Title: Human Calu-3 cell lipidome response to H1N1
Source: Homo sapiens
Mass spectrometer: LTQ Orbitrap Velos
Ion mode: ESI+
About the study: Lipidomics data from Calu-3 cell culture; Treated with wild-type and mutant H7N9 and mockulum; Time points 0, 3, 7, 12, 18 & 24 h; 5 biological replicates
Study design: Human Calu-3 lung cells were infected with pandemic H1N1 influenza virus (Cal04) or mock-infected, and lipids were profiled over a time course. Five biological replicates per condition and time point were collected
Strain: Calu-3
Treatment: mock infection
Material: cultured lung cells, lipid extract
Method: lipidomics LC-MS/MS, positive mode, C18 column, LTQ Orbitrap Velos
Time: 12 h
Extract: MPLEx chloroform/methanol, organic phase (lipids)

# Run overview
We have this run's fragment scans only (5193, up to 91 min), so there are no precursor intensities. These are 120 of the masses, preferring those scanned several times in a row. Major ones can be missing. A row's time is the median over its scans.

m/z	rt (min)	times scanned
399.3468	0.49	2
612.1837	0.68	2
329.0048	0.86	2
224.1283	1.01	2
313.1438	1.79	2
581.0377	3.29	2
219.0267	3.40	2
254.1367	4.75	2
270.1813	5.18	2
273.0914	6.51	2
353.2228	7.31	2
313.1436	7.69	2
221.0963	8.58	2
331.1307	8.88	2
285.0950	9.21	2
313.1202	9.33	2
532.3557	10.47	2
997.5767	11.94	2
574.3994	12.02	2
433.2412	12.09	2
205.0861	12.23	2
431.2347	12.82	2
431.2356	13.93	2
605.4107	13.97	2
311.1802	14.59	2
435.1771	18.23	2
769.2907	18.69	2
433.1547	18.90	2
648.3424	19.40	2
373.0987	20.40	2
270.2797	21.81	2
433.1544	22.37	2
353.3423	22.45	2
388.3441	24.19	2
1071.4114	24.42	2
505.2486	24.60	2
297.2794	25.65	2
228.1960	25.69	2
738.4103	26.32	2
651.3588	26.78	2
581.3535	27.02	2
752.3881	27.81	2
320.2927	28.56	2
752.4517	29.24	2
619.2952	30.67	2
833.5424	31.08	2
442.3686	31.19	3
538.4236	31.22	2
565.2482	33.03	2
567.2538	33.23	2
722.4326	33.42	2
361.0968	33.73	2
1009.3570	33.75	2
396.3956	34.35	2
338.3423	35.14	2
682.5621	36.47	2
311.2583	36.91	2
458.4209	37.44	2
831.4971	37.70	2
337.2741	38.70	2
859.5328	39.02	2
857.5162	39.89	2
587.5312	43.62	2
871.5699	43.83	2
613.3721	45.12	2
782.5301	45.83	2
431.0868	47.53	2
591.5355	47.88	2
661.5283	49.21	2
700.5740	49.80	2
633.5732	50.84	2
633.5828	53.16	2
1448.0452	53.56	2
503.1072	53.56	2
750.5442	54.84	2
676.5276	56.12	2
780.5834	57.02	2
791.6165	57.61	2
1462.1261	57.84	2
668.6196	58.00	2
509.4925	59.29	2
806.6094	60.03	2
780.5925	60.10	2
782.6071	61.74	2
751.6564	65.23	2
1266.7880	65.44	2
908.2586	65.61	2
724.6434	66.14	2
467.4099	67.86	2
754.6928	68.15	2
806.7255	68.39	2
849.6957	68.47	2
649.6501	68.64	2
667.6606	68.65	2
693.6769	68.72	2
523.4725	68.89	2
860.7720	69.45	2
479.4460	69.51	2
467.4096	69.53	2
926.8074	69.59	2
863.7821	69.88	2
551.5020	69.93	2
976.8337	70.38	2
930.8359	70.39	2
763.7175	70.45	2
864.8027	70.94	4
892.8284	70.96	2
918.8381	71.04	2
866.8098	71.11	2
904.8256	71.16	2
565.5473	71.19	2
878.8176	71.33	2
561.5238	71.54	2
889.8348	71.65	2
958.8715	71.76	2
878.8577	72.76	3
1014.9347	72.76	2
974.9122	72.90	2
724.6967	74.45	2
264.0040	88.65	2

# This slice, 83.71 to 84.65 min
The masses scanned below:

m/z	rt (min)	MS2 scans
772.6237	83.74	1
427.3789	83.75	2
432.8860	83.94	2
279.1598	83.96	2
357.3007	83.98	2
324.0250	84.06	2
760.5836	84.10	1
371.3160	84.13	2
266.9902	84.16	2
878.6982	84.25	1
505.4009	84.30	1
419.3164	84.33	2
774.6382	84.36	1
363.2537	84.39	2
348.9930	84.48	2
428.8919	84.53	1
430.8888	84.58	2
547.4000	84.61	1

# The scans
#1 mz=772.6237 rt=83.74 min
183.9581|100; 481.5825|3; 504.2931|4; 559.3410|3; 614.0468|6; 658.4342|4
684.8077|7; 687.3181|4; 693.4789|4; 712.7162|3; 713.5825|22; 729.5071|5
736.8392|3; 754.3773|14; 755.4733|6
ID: Tentative composition C44H87NO7P+. A better scan would help confirm this.

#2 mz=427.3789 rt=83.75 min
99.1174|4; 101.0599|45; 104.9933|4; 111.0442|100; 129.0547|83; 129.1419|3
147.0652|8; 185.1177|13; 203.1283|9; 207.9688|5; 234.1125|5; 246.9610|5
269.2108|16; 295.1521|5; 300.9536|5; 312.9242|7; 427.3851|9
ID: C26H51O4+; most likely C26H50O4 as [M+H]+. No structure assigned. Likely class: Fatty Acyls.
Peak assignments:
- 269.2108 C16H29O3+ loss of C10H22O
- 203.1283 C10H19O4+
- 185.1177 C10H17O3+
- 147.0652 C6H11O4+
- 129.0547 C6H9O3+
- 111.0442 C6H7O2+
- 101.0599 C5H9O2+
- 99.1174 C7H15+
Ranked candidates for C26H50O4 [M+H]+:
- 0.21 bis(8-methylnonyl) hexanedioate, CC(C)CCCCCCCOC(=O)CCCCC(=O)OCCCCCCCC(C)C
- 0.08 didecyl hexanedioate, CCCCCCCCCCOC(=O)CCCCC(=O)OCCCCCCCCCC
- 0.03 bis(5-methyl-2-propan-2-ylhexyl) hexanedioate, CC(C)CCC(COC(=O)CCCCC(=O)OCC(CCC(C)C)C(C)C)C(C)C
- 0.68 not listed

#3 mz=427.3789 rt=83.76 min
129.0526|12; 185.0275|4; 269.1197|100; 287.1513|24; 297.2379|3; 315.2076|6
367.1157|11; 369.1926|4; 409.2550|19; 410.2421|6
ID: The ion is C26H51O4+. A better scan would help confirm this. Some main peaks are unassigned, so the spectrum may be mixed.

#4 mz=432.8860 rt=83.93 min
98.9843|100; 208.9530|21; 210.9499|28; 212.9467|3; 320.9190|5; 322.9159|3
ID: Reads as inorganic or metal-containing ion.

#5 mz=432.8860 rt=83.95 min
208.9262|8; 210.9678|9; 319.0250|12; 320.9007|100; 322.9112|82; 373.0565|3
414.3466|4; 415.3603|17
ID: Reads as inorganic or metal-containing ion. A better scan would help confirm this.

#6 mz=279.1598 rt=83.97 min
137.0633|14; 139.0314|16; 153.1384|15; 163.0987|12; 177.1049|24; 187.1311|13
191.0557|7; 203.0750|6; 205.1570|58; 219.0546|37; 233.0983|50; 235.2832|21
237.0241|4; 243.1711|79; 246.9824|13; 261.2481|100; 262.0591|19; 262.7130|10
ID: The ion is C16H23O4+. A better scan would help confirm this.

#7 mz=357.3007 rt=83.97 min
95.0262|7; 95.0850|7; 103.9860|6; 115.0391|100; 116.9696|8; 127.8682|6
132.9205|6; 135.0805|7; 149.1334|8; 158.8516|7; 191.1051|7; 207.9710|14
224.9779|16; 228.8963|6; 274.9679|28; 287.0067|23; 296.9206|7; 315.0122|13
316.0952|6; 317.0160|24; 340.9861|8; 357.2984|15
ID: C21H41O4+; most likely C21H40O4 as [M+H]+. No structure assigned.

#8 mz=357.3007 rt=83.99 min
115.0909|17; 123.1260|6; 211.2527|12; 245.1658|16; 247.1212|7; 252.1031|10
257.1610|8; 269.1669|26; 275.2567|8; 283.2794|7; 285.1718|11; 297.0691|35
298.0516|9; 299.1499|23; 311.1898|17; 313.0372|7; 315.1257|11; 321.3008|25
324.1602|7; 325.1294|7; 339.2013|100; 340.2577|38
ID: Tentative composition C21H41O4+. A better scan would help confirm this.

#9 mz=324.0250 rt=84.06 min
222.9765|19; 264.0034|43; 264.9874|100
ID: Formula candidates: C8H16KNO8P+ 0.44. Precursor loses C2H4O2 to 264.0034.

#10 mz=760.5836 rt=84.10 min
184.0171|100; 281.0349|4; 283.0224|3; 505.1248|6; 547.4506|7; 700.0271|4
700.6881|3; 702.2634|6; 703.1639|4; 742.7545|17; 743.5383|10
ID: The ion is C42H83NO8P+. A better scan would help confirm this.

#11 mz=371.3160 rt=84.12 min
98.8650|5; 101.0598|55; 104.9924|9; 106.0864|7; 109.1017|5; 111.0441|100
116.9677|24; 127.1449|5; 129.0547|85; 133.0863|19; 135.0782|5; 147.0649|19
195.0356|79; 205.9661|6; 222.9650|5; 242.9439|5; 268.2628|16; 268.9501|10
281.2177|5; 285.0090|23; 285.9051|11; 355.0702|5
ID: Tentatively Di(2-ethylhexyl) adipate, CCCCC(CC)COC(=O)CCCCC(=O)OCC(CC)CCCC or a related isomer (C22H42O4, [M+H]+). Likely class: Fatty Acyls.
Peak assignments:
- 147.0649 C6H11O4+
- 129.0547 C6H9O3+
- 111.0441 C6H7O2+
- 109.1017 C8H13+
- 101.0598 C5H9O2+
Ranked candidates for C22H42O4 [M+H]+:
- 0.38 Di(2-ethylhexyl) adipate, CCCCC(CC)COC(=O)CCCCC(=O)OCC(CC)CCCC
- 0.05 Dioctyl adipate, CCCCCCCCOC(=O)CCCCC(=O)OCCCCCCCC
- 0.57 not listed

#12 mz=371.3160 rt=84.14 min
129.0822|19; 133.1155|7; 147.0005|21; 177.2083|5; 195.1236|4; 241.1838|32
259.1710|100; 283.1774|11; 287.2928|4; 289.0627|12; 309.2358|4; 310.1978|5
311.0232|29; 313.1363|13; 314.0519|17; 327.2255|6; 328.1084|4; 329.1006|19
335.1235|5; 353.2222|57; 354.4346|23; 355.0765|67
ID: The ion is C22H43O4+. A better scan would help confirm this. Some main peaks are unassigned, so the spectrum may be mixed.

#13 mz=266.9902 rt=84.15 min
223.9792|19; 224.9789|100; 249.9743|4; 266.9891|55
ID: Reads as inorganic or metal-containing ion.

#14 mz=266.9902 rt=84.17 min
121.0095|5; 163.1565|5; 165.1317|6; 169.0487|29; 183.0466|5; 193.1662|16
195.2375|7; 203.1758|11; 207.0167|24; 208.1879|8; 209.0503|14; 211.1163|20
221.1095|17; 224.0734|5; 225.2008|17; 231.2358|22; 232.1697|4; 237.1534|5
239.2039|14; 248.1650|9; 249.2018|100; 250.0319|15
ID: Reads as inorganic or metal-containing ion. A better scan would help confirm this.

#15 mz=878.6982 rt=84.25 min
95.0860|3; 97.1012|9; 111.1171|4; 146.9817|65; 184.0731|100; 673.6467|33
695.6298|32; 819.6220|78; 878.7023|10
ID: Precursor loses C3H9N to 819.6220. Small ions: 97.1012 C7H13+.

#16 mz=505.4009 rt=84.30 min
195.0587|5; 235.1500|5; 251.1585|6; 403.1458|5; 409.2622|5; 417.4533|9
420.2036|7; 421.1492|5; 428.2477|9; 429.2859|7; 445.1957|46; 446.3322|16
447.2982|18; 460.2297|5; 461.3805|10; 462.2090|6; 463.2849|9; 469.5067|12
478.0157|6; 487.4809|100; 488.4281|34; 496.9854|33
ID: Tentative composition C30H53N2O4+. A better scan would help confirm this. Some main peaks are unassigned, so the spectrum may be mixed.

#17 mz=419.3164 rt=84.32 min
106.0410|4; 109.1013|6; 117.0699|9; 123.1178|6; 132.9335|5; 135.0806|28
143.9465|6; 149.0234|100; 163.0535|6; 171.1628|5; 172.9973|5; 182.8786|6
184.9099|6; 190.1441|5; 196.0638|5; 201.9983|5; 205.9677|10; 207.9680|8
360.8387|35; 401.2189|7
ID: C26H43O4+; most likely C26H42O4 as [M+H]+. No structure assigned. A better scan would help confirm this.
Peak assignments:
- 163.0535 C13H7+
- 149.0234 C8H5O3+
- 135.0806 C9H11O+
- 123.1178 C9H15+
- 117.0699 C9H9+
- 109.1013 C8H13+

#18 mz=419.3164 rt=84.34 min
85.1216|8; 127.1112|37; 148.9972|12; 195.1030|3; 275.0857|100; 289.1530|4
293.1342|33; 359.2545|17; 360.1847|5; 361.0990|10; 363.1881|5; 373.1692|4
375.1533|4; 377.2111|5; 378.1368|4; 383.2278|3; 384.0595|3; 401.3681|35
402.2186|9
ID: Tentative composition C26H43O4+. A better scan would help confirm this. Some main peaks are unassigned, so the spectrum may be mixed.

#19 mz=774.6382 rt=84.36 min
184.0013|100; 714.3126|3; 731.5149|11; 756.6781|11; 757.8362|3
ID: Likely the lipid PC O-36:1 (C44H88NO7P, [M+H]+). A better scan would help confirm this.
Peak assignments:
- 184.0013 C3H7NO6P+

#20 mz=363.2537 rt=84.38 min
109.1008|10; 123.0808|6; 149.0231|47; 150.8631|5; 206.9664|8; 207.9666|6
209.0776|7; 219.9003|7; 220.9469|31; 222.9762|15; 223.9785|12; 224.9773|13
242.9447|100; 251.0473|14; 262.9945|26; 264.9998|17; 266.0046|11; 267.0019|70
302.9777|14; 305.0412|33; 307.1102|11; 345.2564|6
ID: Tentative composition C22H35O4+. Some main peaks are unassigned, so the spectrum may be mixed.

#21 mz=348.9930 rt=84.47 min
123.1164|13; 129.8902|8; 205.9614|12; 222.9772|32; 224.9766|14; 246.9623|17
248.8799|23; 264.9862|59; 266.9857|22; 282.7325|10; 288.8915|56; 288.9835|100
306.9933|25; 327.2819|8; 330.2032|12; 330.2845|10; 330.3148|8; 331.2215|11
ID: Reads as inorganic or metal-containing ion.

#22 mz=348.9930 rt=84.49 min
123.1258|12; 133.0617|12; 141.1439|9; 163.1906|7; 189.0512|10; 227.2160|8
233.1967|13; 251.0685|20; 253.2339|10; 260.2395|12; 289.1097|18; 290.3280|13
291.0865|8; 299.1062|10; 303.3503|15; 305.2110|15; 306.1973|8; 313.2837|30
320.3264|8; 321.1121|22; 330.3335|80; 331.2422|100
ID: Reads as inorganic or metal-containing ion. A better scan would help confirm this.

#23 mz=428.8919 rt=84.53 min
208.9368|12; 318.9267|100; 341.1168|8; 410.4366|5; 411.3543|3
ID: The ion is C9H16Cl6O4P+. A better scan would help confirm this. Some main peaks are unassigned, so the spectrum may be mixed.

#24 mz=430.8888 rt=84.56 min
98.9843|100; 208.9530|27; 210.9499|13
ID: Reads as inorganic or metal-containing ion.

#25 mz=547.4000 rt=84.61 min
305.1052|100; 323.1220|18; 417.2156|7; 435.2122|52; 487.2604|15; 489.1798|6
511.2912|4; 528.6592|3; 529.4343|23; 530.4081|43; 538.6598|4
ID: The ion is C33H55O6+. A better scan would help confirm this. Some main peaks are unassigned, so the spectrum may be mixed.

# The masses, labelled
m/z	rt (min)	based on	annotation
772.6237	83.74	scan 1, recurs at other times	tentatively C44H87NO7P+ (perhaps background, or a peak's tail)
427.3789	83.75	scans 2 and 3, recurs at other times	probably C26H50O4 [M+H]+ (perhaps background, or a peak's tail)
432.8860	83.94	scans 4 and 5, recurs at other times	probably an inorganic or metal-containing ion (perhaps background, or a peak's tail)
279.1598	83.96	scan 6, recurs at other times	probably C16H23O4+ (perhaps background, or a peak's tail)
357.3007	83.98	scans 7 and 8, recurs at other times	probably C21H40O4 [M+H]+ (perhaps background, or a peak's tail)
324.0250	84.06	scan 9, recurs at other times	unknown (perhaps background, or a peak's tail)
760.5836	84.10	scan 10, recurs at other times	probably C42H83NO8P+ (perhaps background, or a peak's tail)
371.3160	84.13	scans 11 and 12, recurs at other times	tentatively Di(2-ethylhexyl) adipate or an isomer, C22H42O4 [M+H]+, usually a lab contaminant (perhaps background, or a peak's tail)
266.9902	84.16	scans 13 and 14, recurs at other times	probably an inorganic or metal-containing ion (perhaps background, or a peak's tail)
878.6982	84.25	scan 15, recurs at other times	unknown (perhaps background, or a peak's tail)
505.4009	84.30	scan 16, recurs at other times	tentatively C30H53N2O4+ (the spectrum may be mixed) (perhaps background, or a peak's tail)
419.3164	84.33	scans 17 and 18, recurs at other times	probably C26H42O4 [M+H]+ (perhaps background, or a peak's tail)
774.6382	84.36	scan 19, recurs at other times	likely PC O-36:1, C44H88NO7P [M+H]+ (perhaps background, or a peak's tail)
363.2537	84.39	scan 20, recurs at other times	tentatively C22H35O4+ (the spectrum may be mixed) (perhaps background, or a peak's tail)
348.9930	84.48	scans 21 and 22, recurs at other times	probably an inorganic or metal-containing ion (perhaps background, or a peak's tail)
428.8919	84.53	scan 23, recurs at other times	probably C9H16Cl6O4P+ (the spectrum may be mixed) (perhaps background, or a peak's tail)
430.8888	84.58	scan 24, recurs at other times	probably an inorganic or metal-containing ion (perhaps background, or a peak's tail)
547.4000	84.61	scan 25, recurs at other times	probably C33H55O6+ (the spectrum may be mixed) (perhaps background, or a peak's tail)